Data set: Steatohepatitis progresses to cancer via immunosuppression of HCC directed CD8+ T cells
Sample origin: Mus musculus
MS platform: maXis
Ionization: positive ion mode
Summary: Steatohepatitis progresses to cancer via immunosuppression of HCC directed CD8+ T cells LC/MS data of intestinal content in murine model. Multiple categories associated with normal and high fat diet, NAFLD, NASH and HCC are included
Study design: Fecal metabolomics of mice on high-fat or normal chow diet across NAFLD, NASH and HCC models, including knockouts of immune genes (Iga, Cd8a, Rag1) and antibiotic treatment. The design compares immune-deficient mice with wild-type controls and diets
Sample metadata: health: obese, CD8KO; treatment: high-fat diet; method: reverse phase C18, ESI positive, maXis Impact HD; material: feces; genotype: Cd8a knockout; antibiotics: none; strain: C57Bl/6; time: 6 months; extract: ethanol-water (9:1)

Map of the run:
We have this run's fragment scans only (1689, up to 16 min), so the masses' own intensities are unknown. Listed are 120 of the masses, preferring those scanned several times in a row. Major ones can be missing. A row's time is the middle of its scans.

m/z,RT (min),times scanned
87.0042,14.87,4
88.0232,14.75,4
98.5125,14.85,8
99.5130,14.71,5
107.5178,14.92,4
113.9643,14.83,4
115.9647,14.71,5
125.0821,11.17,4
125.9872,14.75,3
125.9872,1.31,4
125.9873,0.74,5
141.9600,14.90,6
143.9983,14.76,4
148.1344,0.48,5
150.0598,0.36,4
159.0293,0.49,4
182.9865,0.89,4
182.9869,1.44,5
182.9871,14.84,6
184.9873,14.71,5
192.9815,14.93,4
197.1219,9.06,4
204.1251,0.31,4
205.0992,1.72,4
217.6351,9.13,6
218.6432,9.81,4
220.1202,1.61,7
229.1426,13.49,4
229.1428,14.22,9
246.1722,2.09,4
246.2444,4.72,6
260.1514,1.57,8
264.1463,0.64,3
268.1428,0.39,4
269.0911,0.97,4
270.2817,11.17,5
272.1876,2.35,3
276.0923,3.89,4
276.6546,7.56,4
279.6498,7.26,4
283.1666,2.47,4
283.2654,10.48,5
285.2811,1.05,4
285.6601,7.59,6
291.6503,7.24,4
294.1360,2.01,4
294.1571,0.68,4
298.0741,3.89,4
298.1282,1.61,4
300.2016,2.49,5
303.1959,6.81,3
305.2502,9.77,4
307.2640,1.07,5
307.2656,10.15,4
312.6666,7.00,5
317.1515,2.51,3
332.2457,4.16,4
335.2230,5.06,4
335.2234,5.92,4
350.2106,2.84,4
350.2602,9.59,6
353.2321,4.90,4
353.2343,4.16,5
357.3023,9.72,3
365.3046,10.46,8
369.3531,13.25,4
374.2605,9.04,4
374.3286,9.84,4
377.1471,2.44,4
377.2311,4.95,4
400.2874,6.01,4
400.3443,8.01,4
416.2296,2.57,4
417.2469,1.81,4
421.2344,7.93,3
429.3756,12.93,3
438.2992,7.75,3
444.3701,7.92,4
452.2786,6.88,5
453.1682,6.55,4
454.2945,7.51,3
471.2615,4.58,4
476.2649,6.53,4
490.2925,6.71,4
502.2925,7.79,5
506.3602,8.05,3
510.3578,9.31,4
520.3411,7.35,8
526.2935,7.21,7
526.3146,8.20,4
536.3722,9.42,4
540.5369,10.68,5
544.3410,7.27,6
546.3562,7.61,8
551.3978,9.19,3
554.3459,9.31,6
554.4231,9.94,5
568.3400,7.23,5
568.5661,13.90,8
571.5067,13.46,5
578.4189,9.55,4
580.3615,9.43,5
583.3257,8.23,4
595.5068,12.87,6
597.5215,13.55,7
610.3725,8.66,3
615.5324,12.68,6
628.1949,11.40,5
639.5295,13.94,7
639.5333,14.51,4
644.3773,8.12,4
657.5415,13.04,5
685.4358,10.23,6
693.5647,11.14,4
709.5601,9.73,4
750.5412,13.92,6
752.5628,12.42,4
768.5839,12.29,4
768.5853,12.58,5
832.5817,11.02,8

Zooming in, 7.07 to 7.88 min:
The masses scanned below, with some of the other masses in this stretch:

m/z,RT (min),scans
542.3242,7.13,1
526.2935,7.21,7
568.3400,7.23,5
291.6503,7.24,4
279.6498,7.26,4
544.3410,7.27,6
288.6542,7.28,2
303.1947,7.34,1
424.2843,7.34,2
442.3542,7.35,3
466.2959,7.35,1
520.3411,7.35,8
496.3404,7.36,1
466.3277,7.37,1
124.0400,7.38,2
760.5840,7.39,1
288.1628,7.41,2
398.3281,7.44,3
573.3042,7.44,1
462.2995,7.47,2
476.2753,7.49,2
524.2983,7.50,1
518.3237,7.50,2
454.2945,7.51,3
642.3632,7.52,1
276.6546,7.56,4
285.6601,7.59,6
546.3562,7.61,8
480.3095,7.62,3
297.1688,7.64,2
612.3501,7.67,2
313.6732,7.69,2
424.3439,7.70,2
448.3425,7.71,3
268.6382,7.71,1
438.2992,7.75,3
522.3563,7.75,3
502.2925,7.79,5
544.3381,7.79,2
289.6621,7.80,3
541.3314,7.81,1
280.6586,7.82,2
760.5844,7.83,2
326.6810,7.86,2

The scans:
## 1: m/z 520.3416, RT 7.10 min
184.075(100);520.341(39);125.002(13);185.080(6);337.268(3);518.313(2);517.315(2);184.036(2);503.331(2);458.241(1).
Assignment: Likely formula C26H50NO7P ([M+H]+, ion C26H51NO7P+).

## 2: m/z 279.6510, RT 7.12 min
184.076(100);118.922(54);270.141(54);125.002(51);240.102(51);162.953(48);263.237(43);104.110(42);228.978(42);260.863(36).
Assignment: No formula scored well. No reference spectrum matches.

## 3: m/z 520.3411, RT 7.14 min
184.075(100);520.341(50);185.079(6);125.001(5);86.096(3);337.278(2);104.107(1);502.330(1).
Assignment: Likely the lipid LPC 18:2 (C26H50NO7P, [M+H]+).

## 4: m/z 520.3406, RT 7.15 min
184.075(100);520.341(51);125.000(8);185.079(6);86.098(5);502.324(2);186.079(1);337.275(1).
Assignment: Fragment formulas: 125.000 C2H6O4P+, 86.098 C5H12N+. Likely the lipid LPC 18:2 (C26H50NO7P, [M+H]+).

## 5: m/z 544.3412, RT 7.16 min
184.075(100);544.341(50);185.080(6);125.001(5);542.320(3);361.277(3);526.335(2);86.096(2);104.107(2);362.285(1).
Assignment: Tentatively the lipid LPC 20:4 (C28H50NO7P, [M+H]+).

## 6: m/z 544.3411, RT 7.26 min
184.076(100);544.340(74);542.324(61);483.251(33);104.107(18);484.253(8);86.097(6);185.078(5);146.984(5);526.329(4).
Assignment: Assigned product ions: 146.984 C4H4O4P+, 104.107 C5H14NO+, 86.097 C5H12N+. Likely the lipid LPC 20:4 (C28H50NO7P, [M+H]+).

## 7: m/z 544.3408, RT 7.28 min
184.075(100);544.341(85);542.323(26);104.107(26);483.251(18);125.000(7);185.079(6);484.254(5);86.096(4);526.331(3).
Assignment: Fragment formulas: 125.000 C2H6O4P+, 104.107 C5H14NO+. Level 3: LPC 20:4 | C28H50NO7P | [M+H]+. The chain is known only by its carbons and double bonds.

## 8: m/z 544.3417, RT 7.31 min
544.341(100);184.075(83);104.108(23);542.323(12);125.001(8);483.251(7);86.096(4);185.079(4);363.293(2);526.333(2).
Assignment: Level 3: LPC 20:4 | C28H50NO7P | [M+H]+. The chain is known only by its carbons and double bonds.

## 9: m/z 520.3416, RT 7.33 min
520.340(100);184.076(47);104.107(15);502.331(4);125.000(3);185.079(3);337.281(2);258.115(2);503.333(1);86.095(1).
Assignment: Fragments: 502.331 C26H49NO6P+, 125.000 C2H6O4P+, 104.107 C5H14NO+. [M+H]+ of LPC 18:2, C26H50NO7P (rule-based lipid annotation).

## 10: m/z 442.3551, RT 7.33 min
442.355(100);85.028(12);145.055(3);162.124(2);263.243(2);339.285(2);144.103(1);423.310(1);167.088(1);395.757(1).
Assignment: Fragments: 144.103 C7H14NO2+, 85.028 C4H5O2+. [M+H]+ of CAR 18:1;O, C25H47NO5 (rule-based lipid annotation).

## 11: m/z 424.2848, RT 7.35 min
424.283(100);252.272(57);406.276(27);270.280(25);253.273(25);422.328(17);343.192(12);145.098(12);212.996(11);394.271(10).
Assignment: Losses from the precursor: H2O to 406.276. Ion formula probably C20H43NO6P+. A better scan would help confirm this.

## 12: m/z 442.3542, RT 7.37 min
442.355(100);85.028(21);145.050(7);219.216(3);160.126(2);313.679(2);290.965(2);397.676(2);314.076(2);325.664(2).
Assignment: Ion formula probably C25H48NO5+. A better scan would help confirm this.

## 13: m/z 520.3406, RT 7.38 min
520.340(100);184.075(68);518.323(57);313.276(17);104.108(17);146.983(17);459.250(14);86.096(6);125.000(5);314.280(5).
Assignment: Assigned product ions: 313.276 C19H37O3+, 104.108 C5H14NO+, 86.096 C5H12N+. Tentatively the lipid LPC 18:2 (C26H50NO7P, [M+H]+).

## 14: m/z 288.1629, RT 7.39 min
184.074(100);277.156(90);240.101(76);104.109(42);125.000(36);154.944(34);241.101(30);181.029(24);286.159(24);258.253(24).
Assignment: By mass alone: 104.109 C5H14NO+. Often a marker: 104.109 (choline); isomers are possible. No formula scored well. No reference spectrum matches.

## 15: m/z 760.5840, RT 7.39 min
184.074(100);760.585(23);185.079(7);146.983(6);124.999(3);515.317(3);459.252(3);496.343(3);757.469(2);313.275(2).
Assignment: Likely formula C42H82NO8P ([M+H]+, ion C42H83NO8P+). Likely class: Glycerophospholipids.

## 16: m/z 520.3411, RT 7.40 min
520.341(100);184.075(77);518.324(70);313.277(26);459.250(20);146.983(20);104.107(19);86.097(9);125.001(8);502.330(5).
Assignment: Peaks explained: 313.277 C19H37O3+, 104.107 C5H14NO+, 86.097 C5H12N+. Tentatively the lipid LPC 18:2 (C26H50NO7P, [M+H]+).

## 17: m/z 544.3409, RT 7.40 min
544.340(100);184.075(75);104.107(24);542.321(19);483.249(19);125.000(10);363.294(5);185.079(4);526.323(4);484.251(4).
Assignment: Assigned product ions: 363.294 C23H39O3+, 125.000 C2H6O4P+, 104.107 C5H14NO+. [M+H]+ of LPC 20:4, C28H50NO7P (rule-based lipid annotation). Double-bond position and branching are not determined.

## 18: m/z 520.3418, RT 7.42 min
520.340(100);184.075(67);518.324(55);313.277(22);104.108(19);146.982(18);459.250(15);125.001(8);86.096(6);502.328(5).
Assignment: Fragments: 502.328 C26H49NO6P+, 313.277 C19H37O3+, 125.001 C2H6O4P+, 104.108 C5H14NO+, 86.096 C5H12N+. Tentatively the lipid LPC 18:2 (C26H50NO7P, [M+H]+).

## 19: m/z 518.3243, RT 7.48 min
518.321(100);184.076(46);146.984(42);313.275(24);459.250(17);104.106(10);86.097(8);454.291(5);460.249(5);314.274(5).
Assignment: Peaks explained: 460.249 C20H40NNaO7P+, 459.250 C21H41NaO7P+, 313.275 C19H37O3+, 104.106 C5H14NO+, 86.097 C5H12N+. Ion formula C24H50NNaO7P+; adduct and structure open.

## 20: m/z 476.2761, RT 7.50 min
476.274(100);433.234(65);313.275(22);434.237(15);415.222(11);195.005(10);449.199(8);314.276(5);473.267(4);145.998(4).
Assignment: Fragments: 433.234 C19H39NaO7P+, 313.275 C19H37O3+. Level 3: C21H44NO7P | [M+Na]+ | LPE 16:0 or isomer. Class: lysophosphatidylethanolamine.

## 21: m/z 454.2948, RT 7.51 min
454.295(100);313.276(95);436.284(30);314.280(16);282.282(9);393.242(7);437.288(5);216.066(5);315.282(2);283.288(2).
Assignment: Elutes with scan 20, and together they fit one molecule, C21H44NO7P, as [M+Na]+ there and [M+H]+ here. Assigned ions: 436.284 C21H43NO6P+, 313.276 C19H37O3+, 282.282 C18H36NO+. Lipid: LPE 16:0 (C21H44NO7P, [M+H]+).

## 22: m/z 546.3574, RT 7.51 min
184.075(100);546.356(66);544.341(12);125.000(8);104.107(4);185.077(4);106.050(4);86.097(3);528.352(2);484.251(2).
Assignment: Fragment formulas: 125.000 C2H6O4P+, 104.107 C5H14NO+. lysophosphatidylcholine; LPC 20:3; C28H52NO7P; [M+H]+.

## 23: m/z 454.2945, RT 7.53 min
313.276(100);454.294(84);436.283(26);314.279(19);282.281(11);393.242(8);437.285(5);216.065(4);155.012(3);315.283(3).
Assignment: Elutes with scan 20, and together they fit one molecule, C21H44NO7P, as [M+Na]+ there and [M+H]+ here. Assigned product ions: 436.283 C21H43NO6P+, 313.276 C19H37O3+. Fragments are those of a lysophosphatidylethanolamine. Mass fits LPE 16:0, C21H44NO7P, as [M+H]+.

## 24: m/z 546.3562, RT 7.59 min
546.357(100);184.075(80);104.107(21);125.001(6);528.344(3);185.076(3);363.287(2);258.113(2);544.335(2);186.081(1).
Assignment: Peaks explained: 528.344 C28H51NO6P+, 125.001 C2H6O4P+, 104.107 C5H14NO+. Fragments are those of a lysophosphatidylcholine. Mass fits LPC 20:3, C28H52NO7P, as [M+H]+.

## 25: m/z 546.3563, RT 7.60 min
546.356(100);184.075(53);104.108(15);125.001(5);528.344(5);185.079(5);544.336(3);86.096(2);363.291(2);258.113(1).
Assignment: Peaks explained: 528.344 C28H51NO6P+, 125.001 C2H6O4P+, 104.108 C5H14NO+. [M+H]+ of LPC 20:3, C28H52NO7P (rule-based lipid annotation).

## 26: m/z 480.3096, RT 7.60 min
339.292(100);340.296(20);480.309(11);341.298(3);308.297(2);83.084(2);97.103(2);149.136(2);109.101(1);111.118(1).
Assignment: LPE 18:1, C23H46NO7P, [M+H]+; lysophosphatidylethanolamine by its class-specific fragments.

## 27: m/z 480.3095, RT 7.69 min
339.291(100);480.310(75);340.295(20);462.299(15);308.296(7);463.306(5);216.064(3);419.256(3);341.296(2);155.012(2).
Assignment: Peaks explained: 462.299 C23H45NO6P+, 339.291 C21H39O3+. [M+H]+ of LPE 18:1, C23H46NO7P (rule-based lipid annotation).

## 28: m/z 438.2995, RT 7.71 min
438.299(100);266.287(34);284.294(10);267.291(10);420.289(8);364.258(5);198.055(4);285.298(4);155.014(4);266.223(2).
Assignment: Fragment formulas: 420.289 C21H43NO5P+, 284.294 C18H38NO+, 266.287 C18H36N+. Likely formula C21H44NO6P ([M+H]+, ion C21H45NO6P+).

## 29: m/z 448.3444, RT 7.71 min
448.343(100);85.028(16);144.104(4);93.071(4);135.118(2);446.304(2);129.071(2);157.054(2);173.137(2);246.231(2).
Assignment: Assigned product ions: 144.104 C7H14NO2+, 85.028 C4H5O2+. Fragments are those of a acylcarnitine. Mass fits CAR 20:4, C27H45NO4, as [M+H]+. Double-bond position and branching are not determined.

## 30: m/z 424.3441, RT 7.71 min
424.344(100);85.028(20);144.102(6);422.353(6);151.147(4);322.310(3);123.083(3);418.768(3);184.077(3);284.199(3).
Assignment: Assigned ions: 322.310 C21H40NO+, 144.102 C7H14NO2+, 85.028 C4H5O2+. Lipid: CAR 18:2 (C25H45NO4, [M+H]+).

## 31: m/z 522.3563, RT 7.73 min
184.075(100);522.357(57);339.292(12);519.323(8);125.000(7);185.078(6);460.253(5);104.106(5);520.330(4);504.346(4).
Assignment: Assigned ions: 339.292 C21H39O3+, 125.000 C2H6O4P+. Ion formula C26H53NO7P+; adduct and structure open. Likely class: Glycerophospholipids.

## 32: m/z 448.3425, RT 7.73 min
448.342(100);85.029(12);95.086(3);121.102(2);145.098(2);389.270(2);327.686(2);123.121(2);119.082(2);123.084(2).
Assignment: [M+H]+ of CAR 20:4, C27H45NO4 (rule-based lipid annotation). Double-bond position and branching are not determined.

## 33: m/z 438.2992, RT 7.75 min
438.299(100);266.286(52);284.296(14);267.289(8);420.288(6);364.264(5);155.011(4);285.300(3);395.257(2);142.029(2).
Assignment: The precursor loses H2O (water) to 420.288. LPE O-16:1, C21H44NO6P, [M+H]+ (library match).

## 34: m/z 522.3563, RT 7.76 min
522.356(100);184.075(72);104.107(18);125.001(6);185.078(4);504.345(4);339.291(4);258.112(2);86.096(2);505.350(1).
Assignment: Fragments: 504.345 C26H51NO6P+, 125.001 C2H6O4P+, 104.107 C5H14NO+. Fragments are those of a lysophosphatidylcholine. Mass fits LPC 18:1, C26H52NO7P, as [M+H]+.

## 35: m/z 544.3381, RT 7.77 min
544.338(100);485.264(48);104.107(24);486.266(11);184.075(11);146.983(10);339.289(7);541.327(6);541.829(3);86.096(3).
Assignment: Elutes with scan 34, and together they fit one molecule, C26H52NO7P, as [M+H]+ there and [M+Na]+ here. The ion is then C26H52NNaO7P+.

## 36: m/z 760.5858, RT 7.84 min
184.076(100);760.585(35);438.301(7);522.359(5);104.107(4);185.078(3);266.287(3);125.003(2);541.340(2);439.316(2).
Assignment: Lipid: PC 34:1 (C42H82NO8P, [M+H]+).

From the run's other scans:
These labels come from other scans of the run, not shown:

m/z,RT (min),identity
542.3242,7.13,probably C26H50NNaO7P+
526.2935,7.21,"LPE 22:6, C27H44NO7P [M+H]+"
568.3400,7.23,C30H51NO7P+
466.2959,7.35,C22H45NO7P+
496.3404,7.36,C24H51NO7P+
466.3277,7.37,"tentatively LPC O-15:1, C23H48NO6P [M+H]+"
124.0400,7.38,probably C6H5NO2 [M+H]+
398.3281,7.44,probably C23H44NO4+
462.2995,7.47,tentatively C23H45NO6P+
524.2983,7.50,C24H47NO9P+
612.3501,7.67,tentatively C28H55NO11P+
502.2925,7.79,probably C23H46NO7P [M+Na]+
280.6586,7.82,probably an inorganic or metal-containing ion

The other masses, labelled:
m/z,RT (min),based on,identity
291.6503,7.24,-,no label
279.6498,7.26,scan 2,no label
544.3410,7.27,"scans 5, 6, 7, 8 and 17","likely LPC 20:4, C28H50NO7P [M+H]+"
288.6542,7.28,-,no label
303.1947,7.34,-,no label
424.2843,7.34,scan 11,tentatively C20H43NO6P+
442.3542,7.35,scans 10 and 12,"CAR 18:1;O, C25H47NO5 [M+H]+"
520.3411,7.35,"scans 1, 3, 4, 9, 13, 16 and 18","likely LPC 18:2, C26H50NO7P [M+H]+"
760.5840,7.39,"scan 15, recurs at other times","probably C42H82NO8P [M+H]+ (perhaps background, or a peak's tail)"
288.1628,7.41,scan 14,no label
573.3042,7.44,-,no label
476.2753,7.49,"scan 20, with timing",probably [M+Na]+ of the molecule that gives 454.2945 (LPE 16:0)
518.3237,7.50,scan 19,C24H50NNaO7P+
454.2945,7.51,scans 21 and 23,"LPE 16:0, C21H44NO7P [M+H]+"
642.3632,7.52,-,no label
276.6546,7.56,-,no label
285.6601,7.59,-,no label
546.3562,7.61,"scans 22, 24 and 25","LPC 20:3, C28H52NO7P [M+H]+"
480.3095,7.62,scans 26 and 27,"LPE 18:1, C23H46NO7P [M+H]+"
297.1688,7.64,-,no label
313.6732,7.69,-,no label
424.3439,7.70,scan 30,"CAR 18:2, C25H45NO4 [M+H]+"
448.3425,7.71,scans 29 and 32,"CAR 20:4, C27H45NO4 [M+H]+"
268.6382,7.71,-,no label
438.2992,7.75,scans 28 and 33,"putatively LPE O-16:1, C21H44NO6P [M+H]+"
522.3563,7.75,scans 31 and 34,"LPC 18:1, C26H52NO7P [M+H]+"
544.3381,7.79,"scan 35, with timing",probably [M+Na]+ of the molecule that gives 522.3563 (LPC 18:1)
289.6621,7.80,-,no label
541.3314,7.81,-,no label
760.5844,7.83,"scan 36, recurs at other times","PC 34:1, C42H82NO8P [M+H]+ (perhaps background, or a peak's tail)"
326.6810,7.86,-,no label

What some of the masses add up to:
- At 7.51 min, 2 masses probably come from one molecule, LPE 16:0 (C21H44NO7P): 454.2945 [M+H]+ and 476.2753 [M+Na]+.
- At 7.75 min, 2 masses probably come from one molecule, LPC 18:1 (C26H52NO7P): 522.3563 [M+H]+ and 544.3381 [M+Na]+.